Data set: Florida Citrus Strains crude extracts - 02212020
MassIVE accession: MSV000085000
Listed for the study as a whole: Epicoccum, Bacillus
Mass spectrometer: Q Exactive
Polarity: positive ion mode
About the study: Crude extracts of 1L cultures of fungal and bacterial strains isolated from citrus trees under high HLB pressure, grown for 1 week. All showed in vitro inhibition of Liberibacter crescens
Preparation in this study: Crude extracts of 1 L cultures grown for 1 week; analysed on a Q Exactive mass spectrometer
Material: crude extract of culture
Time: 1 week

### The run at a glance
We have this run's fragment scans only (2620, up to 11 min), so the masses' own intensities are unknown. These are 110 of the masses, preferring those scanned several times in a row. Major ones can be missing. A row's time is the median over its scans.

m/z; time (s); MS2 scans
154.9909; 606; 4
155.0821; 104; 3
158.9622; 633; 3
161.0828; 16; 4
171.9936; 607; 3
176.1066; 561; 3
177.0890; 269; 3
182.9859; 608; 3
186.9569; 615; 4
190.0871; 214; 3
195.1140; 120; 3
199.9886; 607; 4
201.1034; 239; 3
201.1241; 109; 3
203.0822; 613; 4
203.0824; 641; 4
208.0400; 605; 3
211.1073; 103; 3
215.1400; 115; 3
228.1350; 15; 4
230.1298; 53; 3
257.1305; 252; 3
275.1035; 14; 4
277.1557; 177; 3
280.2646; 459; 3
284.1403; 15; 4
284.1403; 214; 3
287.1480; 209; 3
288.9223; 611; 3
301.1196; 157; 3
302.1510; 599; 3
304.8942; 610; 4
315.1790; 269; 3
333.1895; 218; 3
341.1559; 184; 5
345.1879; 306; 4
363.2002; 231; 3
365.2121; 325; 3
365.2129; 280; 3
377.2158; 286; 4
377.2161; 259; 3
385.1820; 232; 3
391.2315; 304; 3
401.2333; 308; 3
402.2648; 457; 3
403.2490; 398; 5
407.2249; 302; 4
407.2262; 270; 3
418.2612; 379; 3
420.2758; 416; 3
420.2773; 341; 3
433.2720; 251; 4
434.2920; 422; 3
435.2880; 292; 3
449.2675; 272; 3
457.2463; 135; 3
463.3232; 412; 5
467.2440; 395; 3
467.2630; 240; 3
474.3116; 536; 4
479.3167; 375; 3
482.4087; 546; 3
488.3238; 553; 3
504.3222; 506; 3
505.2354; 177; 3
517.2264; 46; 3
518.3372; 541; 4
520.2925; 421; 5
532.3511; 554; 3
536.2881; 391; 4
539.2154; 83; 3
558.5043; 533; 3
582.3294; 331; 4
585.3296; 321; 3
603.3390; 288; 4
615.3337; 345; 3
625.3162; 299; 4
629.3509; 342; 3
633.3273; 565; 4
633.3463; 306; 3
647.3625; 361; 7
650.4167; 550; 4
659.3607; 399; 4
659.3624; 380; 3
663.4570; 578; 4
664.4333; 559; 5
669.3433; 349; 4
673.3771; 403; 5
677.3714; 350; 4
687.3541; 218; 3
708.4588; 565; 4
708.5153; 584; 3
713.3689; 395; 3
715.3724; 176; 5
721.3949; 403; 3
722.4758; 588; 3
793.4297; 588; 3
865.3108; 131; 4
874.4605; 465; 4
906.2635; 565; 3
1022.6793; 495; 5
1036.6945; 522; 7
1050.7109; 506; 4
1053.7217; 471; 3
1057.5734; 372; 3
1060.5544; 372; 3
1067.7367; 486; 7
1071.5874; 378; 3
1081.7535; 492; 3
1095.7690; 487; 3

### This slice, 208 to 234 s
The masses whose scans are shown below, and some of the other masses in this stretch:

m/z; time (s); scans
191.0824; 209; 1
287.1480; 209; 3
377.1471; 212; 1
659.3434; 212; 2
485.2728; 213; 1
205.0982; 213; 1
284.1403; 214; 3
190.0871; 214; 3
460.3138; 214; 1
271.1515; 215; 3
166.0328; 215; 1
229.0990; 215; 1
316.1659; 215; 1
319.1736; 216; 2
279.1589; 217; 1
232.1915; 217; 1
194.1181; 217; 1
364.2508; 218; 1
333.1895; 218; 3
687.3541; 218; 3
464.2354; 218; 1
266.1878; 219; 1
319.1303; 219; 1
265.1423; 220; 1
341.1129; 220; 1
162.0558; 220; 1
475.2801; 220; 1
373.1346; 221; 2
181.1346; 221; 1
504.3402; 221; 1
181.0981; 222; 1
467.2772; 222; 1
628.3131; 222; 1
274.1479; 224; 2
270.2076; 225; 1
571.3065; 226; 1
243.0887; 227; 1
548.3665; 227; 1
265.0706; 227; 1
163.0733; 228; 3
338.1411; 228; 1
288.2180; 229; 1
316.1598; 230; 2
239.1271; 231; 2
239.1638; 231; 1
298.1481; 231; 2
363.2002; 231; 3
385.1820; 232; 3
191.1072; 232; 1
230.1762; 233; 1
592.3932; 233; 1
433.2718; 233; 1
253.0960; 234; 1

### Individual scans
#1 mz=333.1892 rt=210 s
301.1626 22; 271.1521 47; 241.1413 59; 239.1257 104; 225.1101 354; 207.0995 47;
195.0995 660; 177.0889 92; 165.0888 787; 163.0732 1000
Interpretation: Ion C12H25N6O5+, likely [M+H]+ of C12H24N6O5; structure open. (p = 0.88).
Candidates for C12H24N6O5 [M+H]+, with the chance of each: COCN(COC)c1nc(NCO)nc(N(COC)COC)n1 (0.18); COCNc1nc(N(CO)COC)nc(N(COC)COC)n1 (0.16); COCN(C)c1nc(N(CO)COC)nc(N(CO)COC)n1 (0.06); something else (0.60)
Peak formulas, by exact mass: 271.1521: C10H19N6O3+ (loss of C2H6O2); 241.1413: C9H17N6O2+ (loss of C3H8O3); 239.1257: C9H15N6O2+; 207.0995: C7H15N2O5+; 177.0889: C7H9N6+; 165.0888: C6H9N6+; 163.0732: C6H7N6+

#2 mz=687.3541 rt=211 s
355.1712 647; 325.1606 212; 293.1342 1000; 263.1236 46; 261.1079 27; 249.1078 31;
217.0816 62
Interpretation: Elutes with scan 1, and together they fit one molecule, C12H24N6O5, as [M+H]+ there and [2M+Na]+ here. The ion is then C24H48N12NaO10+.
Peak formulas, by exact mass: 217.0816: C7H10N6NaO+

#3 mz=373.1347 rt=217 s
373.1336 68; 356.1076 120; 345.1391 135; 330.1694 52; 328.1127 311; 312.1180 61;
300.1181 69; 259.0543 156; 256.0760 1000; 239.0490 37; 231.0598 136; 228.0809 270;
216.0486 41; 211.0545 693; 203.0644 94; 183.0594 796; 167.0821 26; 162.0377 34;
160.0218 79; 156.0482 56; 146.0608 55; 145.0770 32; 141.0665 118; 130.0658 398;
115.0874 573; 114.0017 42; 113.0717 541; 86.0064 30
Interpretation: Ion C18H21N4O3S+, likely [M+H]+ of C18H20N4O3S; structure open. (p = 0.99). Class: Carboxylic acids and derivatives.
Peak formulas, by exact mass: 373.1336: C18H21N4O3S+ precursor; 356.1076: C18H18N3O3S+ (loss of NH3); 345.1391: C17H21N4O2S+ (loss of CO); 328.1127: C17H18N3O2S+ (loss of CH3NO); 312.1180: C17H18N3OS+ (loss of CH3NO2); 300.1181: C16H18N3OS+ (loss of C2H3NO2); 259.0543: C13H11N2O2S+; 256.0760: C10H14N3O3S+; 231.0598: C12H11N2OS+; 216.0486: C12H10NOS+; 203.0644: C11H11N2S+; 183.0594: C8H11N2OS+; 160.0218: C9H6NS+; 156.0482: C7H10NOS+; 146.0608: C9H8NO+; 141.0665: C6H9N2O2+; 130.0658: C9H8N+; 115.0874: C5H11N2O+; 114.0017: C4H4NOS+; 113.0717: C5H9N2O+

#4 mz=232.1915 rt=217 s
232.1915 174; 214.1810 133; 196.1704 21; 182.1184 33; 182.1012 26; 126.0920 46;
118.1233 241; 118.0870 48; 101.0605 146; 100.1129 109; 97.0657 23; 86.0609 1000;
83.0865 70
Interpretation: Best ion formula, uncertain: C12H26NO3+. (p = 0.88).
Peak formulas, by exact mass: 232.1915: C12H26NO3+ precursor; 214.1810: C12H24NO2+ (loss of H2O); 126.0920: C7H12NO+; 118.1233: C6H16NO+; 118.0870: C5H12NO2+; 101.0605: C5H9O2+; 100.1129: C6H14N+; 86.0609: C4H8NO+; 83.0865: C6H11+

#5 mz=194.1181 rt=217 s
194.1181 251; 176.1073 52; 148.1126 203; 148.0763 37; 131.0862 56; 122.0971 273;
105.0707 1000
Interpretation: Level 3: related to the [M+H]+ ion of C3 1 N-Acyl 2-phenylethylamine, C=CC(=O)NCCc1ccccc1, with +H2O (+18.0106 Da). That gives C11H16NO2+. Probably water added: a hydrated form, or a less dehydrated ion of the same compound; the site is not known.
Peak formulas, by exact mass: 194.1181: C11H16NO2+ precursor; 176.1073: C11H14NO+ (loss of H2O); 148.1126: C10H14N+ (loss of CH2O2); 148.0763: C9H10NO+ (loss of C2H6O); 131.0862: C10H11+ (loss of CH5NO2); 122.0971: C8H12N+ (loss of C3H4O2); 105.0707: C8H9+ (loss of C3H7NO2)

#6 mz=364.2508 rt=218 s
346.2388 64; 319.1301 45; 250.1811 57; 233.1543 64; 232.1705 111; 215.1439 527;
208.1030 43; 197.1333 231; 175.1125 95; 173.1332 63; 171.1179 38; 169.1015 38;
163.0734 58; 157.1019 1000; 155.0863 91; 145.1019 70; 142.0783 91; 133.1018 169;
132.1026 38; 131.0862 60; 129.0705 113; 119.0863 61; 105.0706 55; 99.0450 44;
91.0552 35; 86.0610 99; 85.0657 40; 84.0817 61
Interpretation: Composition C21H34NO4+; not identified further. (p = 0.99).
Peak formulas, by exact mass: 346.2388: C21H32NO3+ (loss of H2O); 250.1811: C15H24NO2+; 233.1543: C15H21O2+; 232.1705: C15H22NO+; 215.1439: C15H19O+; 197.1333: C15H17+; 175.1125: C12H15O+; 173.1332: C13H17+; 157.1019: C12H13+; 155.0863: C12H11+; 145.1019: C11H13+; 133.1018: C10H13+; 131.0862: C10H11+; 129.0705: C10H9+; 119.0863: C9H11+; 105.0706: C8H9+; 99.0450: C5H7O2+; 86.0610: C4H8NO+; 85.0657: C5H9O+; 84.0817: C5H10N+

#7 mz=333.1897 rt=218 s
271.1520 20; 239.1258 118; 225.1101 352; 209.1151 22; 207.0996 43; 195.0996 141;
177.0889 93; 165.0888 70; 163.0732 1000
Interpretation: Ion C12H25N6O5+, likely [M+H]+ of C12H24N6O5; structure open. (p = 0.98).
Candidates for C12H24N6O5 [M+H]+, with the chance of each: COCN(COC)c1nc(NCO)nc(N(COC)COC)n1 (0.47); COCNc1nc(N(CO)COC)nc(N(COC)COC)n1 (0.30); something else (0.23)
Peak formulas, by exact mass: 239.1258: C9H15N6O2+; 177.0889: C7H9N6+; 165.0888: C6H9N6+; 163.0732: C6H7N6+

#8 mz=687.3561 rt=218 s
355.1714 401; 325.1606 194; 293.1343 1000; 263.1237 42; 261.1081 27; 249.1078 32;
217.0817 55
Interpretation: Appears at about the same time as scan 1, and the two masses fit one molecule, C12H24N6O5, as [M+H]+ there and [2M+Na]+ here. Tentatively COCN(COC)c1nc(NCO)nc(N(COC)COC)n1 or a related isomer (C12H24N6O5, [2M+Na]+). Another ion of the same compound would help confirm this. (p = 0.50).
Peak formulas, by exact mass: 217.0817: C7H10N6NaO+

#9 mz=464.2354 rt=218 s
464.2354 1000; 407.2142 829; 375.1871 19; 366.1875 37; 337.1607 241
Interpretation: Ranked ion formulas (unconfirmed): C30H30N3O2+ 0.79. The first would be C30H29N3O2 as [M+H]+. Assuming C30H30N3O2+: fragment formulas: 407.2142 C28H27N2O+, 366.1875 C26H24NO+, 337.1607 C25H21O+.

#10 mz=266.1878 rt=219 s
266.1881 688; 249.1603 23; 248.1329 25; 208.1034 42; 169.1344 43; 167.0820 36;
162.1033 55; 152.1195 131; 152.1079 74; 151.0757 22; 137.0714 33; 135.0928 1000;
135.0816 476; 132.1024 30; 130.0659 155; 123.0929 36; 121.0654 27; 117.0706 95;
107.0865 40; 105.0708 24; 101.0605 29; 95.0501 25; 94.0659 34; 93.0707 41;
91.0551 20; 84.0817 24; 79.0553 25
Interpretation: Ranked ion formulas (unconfirmed): C14H24N3O2+ 0.88. The first would be C14H23N3O2 as [M+H]+. Assuming C14H24N3O2+: fragments: 169.1344 C9H17N2O+, 162.1033 C9H12N3+, 152.1195 C8H14N3+, 152.1079 C9H14NO+, 135.0928 C8H11N2+, 135.0816 C9H11O+, 130.0659 C9H8N+, 117.0706 C9H9+, 107.0865 C8H11+, 93.0707 C7H9+.

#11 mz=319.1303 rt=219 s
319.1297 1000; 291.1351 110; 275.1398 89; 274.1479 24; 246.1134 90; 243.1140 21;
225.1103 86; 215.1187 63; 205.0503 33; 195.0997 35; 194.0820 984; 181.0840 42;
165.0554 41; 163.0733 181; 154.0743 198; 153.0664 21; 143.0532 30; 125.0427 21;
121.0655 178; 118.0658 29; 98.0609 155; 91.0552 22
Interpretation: Ion C16H19N2O5+, likely [M+H]+ of C16H18N2O5; structure open. This scan alone may not settle the call. (p = 0.73).
Candidates for C16H18N2O5 [M+H]+, with the chance of each: C=CC1=C(C)C(=O)NC1(O)C=C1NC(=O)C(CCC(=O)O)=C1C (0.13); C=CC1=C(C)C(=O)NC1=CC1(O)NC(=O)C(CCC(=O)O)=C1C (0.06); C=CC1=C(C)C(O)(C=C2NC(=O)C(CCC(=O)O)=C2C)NC1=O (0.04); something else (0.77)
Peak formulas, by exact mass: 319.1297: C16H19N2O5+ precursor; 291.1351: C15H19N2O4+ (loss of CO); 275.1398: C15H19N2O3+ (loss of CO2); 246.1134: C14H16NO3+ (loss of C2H3NO2); 215.1187: C13H15N2O+; 194.0820: C10H12NO3+; 165.0554: C9H9O3+; 154.0743: C7H10N2O2+•; 121.0655: C8H9O+; 98.0609: C5H8NO+

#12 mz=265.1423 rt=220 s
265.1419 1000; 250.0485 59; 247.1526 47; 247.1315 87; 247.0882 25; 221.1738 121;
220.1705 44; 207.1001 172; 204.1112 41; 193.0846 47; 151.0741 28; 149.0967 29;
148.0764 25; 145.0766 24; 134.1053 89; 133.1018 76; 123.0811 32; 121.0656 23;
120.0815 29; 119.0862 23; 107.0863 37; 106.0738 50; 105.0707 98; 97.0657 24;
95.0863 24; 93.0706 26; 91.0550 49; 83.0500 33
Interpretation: Precursor loses H2O to 247.1315. Fragments with one fitting formula: 149.0967 C10H13O+, 145.0766 C9H9N2+, 133.1018 C10H13+, 123.0811 C8H11O+, 121.0656 C8H9O+, 120.0815 C8H10N+, 119.0862 C9H11+, 107.0863 C8H11+, 105.0707 C8H9+, 97.0657 C6H9O+, 95.0863 C7H11+, 93.0706 C7H9+, 91.0550 C7H7+, 83.0500 C5H7O+.

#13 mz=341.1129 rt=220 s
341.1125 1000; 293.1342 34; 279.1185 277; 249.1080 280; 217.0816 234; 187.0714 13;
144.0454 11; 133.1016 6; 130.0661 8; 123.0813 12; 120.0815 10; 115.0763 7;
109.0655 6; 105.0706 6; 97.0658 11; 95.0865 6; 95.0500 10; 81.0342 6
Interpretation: Appears at about the same time as scan 11, and the two masses fit one molecule, C16H18N2O5, as [M+H]+ there and [M+Na]+ here. So this ion is probably C16H18N2NaO5+.

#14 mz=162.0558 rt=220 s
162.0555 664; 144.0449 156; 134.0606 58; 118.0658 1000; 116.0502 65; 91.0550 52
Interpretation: Putatively Indole-3-carboxylic acid (C9H7NO2, [M+H]+): O=C(O)c1c[nH]c2ccccc12. (Organoheterocyclic compounds / Indoles and derivatives).
Peak formulas, by exact mass: 162.0555: C9H8NO2+ precursor; 144.0449: C9H6NO+ (loss of H2O); 134.0606: C8H8NO+ (loss of CO); 118.0658: C8H8N+ (loss of CO2); 116.0502: C8H6N+ (loss of CH2O2); 91.0550: C7H7+ (loss of C2HNO2)

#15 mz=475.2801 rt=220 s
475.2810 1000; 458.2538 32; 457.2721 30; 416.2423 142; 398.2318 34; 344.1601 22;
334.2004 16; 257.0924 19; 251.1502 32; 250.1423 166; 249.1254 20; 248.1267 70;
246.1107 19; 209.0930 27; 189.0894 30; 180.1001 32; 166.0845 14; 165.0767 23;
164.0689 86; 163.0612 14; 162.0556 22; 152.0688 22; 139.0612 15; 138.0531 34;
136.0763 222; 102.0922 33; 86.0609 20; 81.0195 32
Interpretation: Precursor loses NH3 to 458.2538. Ranked ion formulas (unconfirmed): C24H40N2NaO6+ 0.59. The first would be C24H40N2O6 as [M+Na]+. Assuming C24H40N2NaO6+: fragments: 458.2538 C24H37NNaO6+, 416.2423 C22H35NNaO5+, 398.2318 C22H33NNaO4+, 334.2004 C17H29NNaO4+, 257.0924 C14H13N2O3+, 251.1502 C11H23O6+, 250.1423 C12H21NNaO3+, 248.1267 C12H19NNaO3+, 246.1107 C12H17NNaO3+, 209.0930 C10H13N2O3+, 189.0894 C10H14NaO2+, 180.1001 C8H15NNaO2+, 166.0845 C7H13NNaO2+, 165.0767 C6H13O5+, 164.0689 C7H11NNaO2+, 163.0612 C6H11O5+, 162.0556 C9H8NO2+, 152.0688 C6H11NNaO2+, 139.0612 C4H11O5+, 138.0531 C5H9NNaO2+, 136.0763 C8H10NO+, 102.0922 C5H12NO+, 86.0609 C4H8NO+.

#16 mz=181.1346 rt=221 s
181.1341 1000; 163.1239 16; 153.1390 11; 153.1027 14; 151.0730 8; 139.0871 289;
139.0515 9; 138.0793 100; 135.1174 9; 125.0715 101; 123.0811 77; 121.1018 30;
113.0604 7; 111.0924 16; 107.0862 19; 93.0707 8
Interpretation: Composition C10H17N2O+; not identified further. (p = 0.96). Class: Diazines.
Peak formulas, by exact mass: 181.1341: C10H17N2O+ precursor; 163.1239: C10H15N2+ (loss of H2O); 153.1027: C8H13N2O+ (loss of C2H4); 139.0871: C7H11N2O+ (loss of C3H6); 138.0793: C7H10N2O+•; 125.0715: C6H9N2O+ (loss of C4H8); 123.0811: C8H11O+ (loss of C2H6N2); 121.1018: C9H13+ (loss of CH4N2O); 111.0924: C6H11N2+ (loss of C4H6O); 107.0862: C8H11+ (loss of C2H6N2O)

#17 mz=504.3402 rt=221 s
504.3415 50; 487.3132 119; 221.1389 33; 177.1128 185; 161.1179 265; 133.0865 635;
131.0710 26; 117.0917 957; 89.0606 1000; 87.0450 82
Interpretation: [M+NH4]+ of C22H46O11; best candidate, uncertain: CCOCCOCCOCCOCCOCCOCCOCCOCCOCCOCCO. (p = 0.60). Class: Organooxygen compounds.
Candidates for C22H46O11 [M+NH4]+, with the chance of each: CCOCCOCCOCCOCCOCCOCCOCCOCCOCCOCCO (0.60); something else (0.40)
Peak formulas, by exact mass: 504.3415: C22H50NO11+ precursor; 487.3132: C22H47O11+ (loss of NH3); 177.1128: C8H17O4+; 161.1179: C8H17O3+; 133.0865: C6H13O3+; 117.0917: C6H13O2+; 89.0606: C4H9O2+; 87.0450: C4H7O2+

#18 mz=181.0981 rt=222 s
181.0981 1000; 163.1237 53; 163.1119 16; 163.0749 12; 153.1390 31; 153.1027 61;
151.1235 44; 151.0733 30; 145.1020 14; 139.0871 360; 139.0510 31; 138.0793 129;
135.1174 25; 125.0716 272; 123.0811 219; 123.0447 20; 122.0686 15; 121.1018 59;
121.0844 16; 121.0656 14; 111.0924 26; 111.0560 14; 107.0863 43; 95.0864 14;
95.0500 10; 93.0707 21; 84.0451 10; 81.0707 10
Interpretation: Composition C9H13N2O2+; not identified further. (p = 0.99).
Peak formulas, by exact mass: 181.0981: C9H13N2O2+ precursor; 153.1027: C8H13N2O+ (loss of CO); 139.0871: C7H11N2O+ (loss of C2H2O); 139.0510: C6H7N2O2+ (loss of C3H6); 138.0793: C7H10N2O+•; 125.0716: C6H9N2O+ (loss of C3H4O); 123.0811: C8H11O+ (loss of CH2N2O); 123.0447: C7H7O2+ (loss of C2H6N2); 111.0924: C6H11N2+ (loss of C3H2O2); 107.0863: C8H11+ (loss of CH2N2O2); 95.0864: C7H11+ (loss of C2H2N2O2); 93.0707: C7H9+ (loss of C2H4N2O2)

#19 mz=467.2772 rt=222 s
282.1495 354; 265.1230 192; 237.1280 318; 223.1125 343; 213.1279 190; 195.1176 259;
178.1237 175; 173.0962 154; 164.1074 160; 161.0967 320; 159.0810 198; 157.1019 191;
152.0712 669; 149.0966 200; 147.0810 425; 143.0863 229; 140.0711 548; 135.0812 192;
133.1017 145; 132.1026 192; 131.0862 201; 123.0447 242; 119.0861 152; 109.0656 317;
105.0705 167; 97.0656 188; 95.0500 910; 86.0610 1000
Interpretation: Fragments with one fitting formula: 157.1019 C12H13+, 152.0712 C8H10NO2+, 149.0966 C10H13O+, 143.0863 C11H11+, 140.0711 C7H10NO2+, 135.0812 C9H11O+, 133.1017 C10H13+, 132.1026 C6H14NO2+, 131.0862 C10H11+, 123.0447 C7H7O2+, 119.0861 C9H11+, 109.0656 C7H9O+, 105.0705 C8H9+, 97.0656 C6H9O+, 95.0500 C6H7O+, 86.0610 C4H8NO+. Ranked ion formulas (unconfirmed): C24H39N2O7+ 0.47.

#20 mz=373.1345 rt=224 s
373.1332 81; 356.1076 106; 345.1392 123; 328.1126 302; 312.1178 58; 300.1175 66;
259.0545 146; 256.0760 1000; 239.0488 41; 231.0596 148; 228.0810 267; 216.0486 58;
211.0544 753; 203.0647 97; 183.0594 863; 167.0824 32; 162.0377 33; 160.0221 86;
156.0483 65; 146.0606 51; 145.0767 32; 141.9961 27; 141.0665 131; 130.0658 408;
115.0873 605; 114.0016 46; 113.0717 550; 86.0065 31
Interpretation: Ion C18H21N4O3S+, likely [M+H]+ of C18H20N4O3S; structure open. (p = 0.99). Class: Carboxylic acids and derivatives.
Peak formulas, by exact mass: 373.1332: C18H21N4O3S+ precursor; 356.1076: C18H18N3O3S+ (loss of NH3); 345.1392: C17H21N4O2S+ (loss of CO); 328.1126: C17H18N3O2S+ (loss of CH3NO); 312.1178: C17H18N3OS+ (loss of CH3NO2); 300.1175: C16H18N3OS+ (loss of C2H3NO2); 259.0545: C13H11N2O2S+; 256.0760: C10H14N3O3S+; 239.0488: C10H11N2O3S+; 231.0596: C12H11N2OS+; 216.0486: C12H10NOS+; 203.0647: C11H11N2S+; 183.0594: C8H11N2OS+; 160.0221: C9H6NS+; 156.0483: C7H10NOS+; 146.0606: C9H8NO+; 141.0665: C6H9N2O2+; 130.0658: C9H8N+; 115.0873: C5H11N2O+; 114.0016: C4H4NOS+; 113.0717: C5H9N2O+

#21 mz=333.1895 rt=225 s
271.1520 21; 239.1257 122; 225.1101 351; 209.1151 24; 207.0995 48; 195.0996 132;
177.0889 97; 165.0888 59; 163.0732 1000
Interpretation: Comes out with scan 8, and the two masses fit one molecule, C12H24N6O5, as [2M+Na]+ there and [M+H]+ here. That would make the ion C12H25N6O5+.
Candidates for C12H24N6O5 [M+H]+, with the chance of each: COCN(COC)c1nc(NCO)nc(N(COC)COC)n1 (0.47); COCNc1nc(N(CO)COC)nc(N(COC)COC)n1 (0.30); something else (0.23)
Peak formulas, by exact mass: 239.1257: C9H15N6O2+; 207.0995: C7H15N2O5+; 177.0889: C7H9N6+; 165.0888: C6H9N6+; 163.0732: C6H7N6+

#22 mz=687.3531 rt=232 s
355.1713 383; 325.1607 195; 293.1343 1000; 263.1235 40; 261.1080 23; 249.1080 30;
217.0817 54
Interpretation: This mass peaks at the same time as that of scan 1, and together they fit one molecule, C12H24N6O5, as [M+H]+ there and [2M+Na]+ here. That would make the ion C24H48N12NaO10+.
Peak formulas, by exact mass: 217.0817: C7H10N6NaO+

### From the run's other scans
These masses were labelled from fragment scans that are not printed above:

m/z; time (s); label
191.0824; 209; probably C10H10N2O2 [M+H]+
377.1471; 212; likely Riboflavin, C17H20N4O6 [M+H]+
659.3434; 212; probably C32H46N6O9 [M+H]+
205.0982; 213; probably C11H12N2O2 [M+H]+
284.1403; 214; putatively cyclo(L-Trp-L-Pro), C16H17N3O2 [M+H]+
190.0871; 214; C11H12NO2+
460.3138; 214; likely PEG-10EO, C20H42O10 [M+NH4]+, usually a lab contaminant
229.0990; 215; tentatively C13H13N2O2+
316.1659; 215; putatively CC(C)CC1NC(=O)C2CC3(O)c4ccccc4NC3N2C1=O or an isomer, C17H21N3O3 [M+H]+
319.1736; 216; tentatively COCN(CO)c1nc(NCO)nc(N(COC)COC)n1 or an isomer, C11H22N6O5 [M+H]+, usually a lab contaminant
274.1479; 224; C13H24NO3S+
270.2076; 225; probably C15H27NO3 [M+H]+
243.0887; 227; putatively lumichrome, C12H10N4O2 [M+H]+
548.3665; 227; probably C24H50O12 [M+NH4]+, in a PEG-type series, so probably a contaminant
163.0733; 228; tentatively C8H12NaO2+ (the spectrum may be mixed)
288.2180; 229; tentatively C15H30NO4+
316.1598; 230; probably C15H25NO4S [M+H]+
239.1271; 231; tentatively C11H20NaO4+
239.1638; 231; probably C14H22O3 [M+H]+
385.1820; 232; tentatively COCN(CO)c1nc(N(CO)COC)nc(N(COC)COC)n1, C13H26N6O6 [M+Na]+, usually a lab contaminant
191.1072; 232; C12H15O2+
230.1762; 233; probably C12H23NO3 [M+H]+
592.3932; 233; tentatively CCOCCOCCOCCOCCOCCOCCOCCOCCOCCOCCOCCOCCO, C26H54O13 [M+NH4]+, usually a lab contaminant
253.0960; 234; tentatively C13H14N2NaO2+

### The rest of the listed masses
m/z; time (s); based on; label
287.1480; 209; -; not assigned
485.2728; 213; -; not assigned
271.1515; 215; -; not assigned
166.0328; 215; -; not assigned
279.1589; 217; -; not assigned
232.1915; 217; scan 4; tentatively C12H26NO3+
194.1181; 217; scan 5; C11H16NO2+
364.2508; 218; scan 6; C21H34NO4+
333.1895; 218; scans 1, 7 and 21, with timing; probably [M+H]+ of the molecule that gives 687.3541 (tentatively COCN(COC)c1nc(NCO)nc(N(COC)COC)n1 or an isomer), usually a lab contaminant
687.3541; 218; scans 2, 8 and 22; tentatively COCN(COC)c1nc(NCO)nc(N(COC)COC)n1 or an isomer, C12H24N6O5 [2M+Na]+, usually a lab contaminant
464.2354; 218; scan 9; not assigned
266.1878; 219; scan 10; not assigned
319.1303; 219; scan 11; probably C16H18N2O5 [M+H]+
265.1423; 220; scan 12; not assigned
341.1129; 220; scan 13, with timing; probably [M+Na]+ of the molecule that gives 319.1303 (C16H18N2O5)
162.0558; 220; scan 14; putatively Indole-3-carboxylic acid, C9H7NO2 [M+H]+
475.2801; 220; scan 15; not assigned
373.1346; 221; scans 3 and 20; probably C18H20N4O3S [M+H]+
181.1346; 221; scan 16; C10H17N2O+
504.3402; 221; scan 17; tentatively CCOCCOCCOCCOCCOCCOCCOCCOCCOCCOCCO, C22H46O11 [M+NH4]+, usually a lab contaminant
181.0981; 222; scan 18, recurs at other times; C9H13N2O2+ (perhaps background, or a peak's tail)
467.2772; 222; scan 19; not assigned
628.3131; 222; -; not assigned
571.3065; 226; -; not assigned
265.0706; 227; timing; probably [M+Na]+ of the molecule that gives 243.0887 (putatively lumichrome)
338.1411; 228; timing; probably [M+Na]+ of the molecule that gives 316.1598 (C15H25NO4S)
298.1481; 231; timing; probably [M+H-H2O]+ of the molecule that gives 316.1598 (C15H25NO4S)
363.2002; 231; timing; probably [M+H]+ of the molecule that gives 385.1820 (tentatively COCN(CO)c1nc(N(CO)COC)nc(N(COC)COC)n1), usually a lab contaminant
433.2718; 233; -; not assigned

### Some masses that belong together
- At 218 s, 2 masses probably come from one molecule, tentatively COCN(COC)c1nc(NCO)nc(N(COC)COC)n1 or an isomer (C12H24N6O5), usually a lab contaminant: 687.3541 [2M+Na]+ and 333.1895 [M+H]+.
- At 219 s, 2 masses probably come from one molecule, C16H18N2O5: 319.1303 [M+H]+ and 341.1129 [M+Na]+.
- At 227 s, 2 masses probably come from one molecule, putatively lumichrome (C12H10N4O2): 243.0887 [M+H]+ and 265.0706 [M+Na]+.
- At 230 s, 3 masses probably come from one molecule, C15H25NO4S: 316.1598 [M+H]+, 338.1411 [M+Na]+ and 298.1481 [M+H-H2O]+.
- At 232 s, 2 masses probably come from one molecule, tentatively COCN(CO)c1nc(N(CO)COC)nc(N(COC)COC)n1 (C13H26N6O6), usually a lab contaminant: 385.1820 [M+Na]+ and 363.2002 [M+H]+.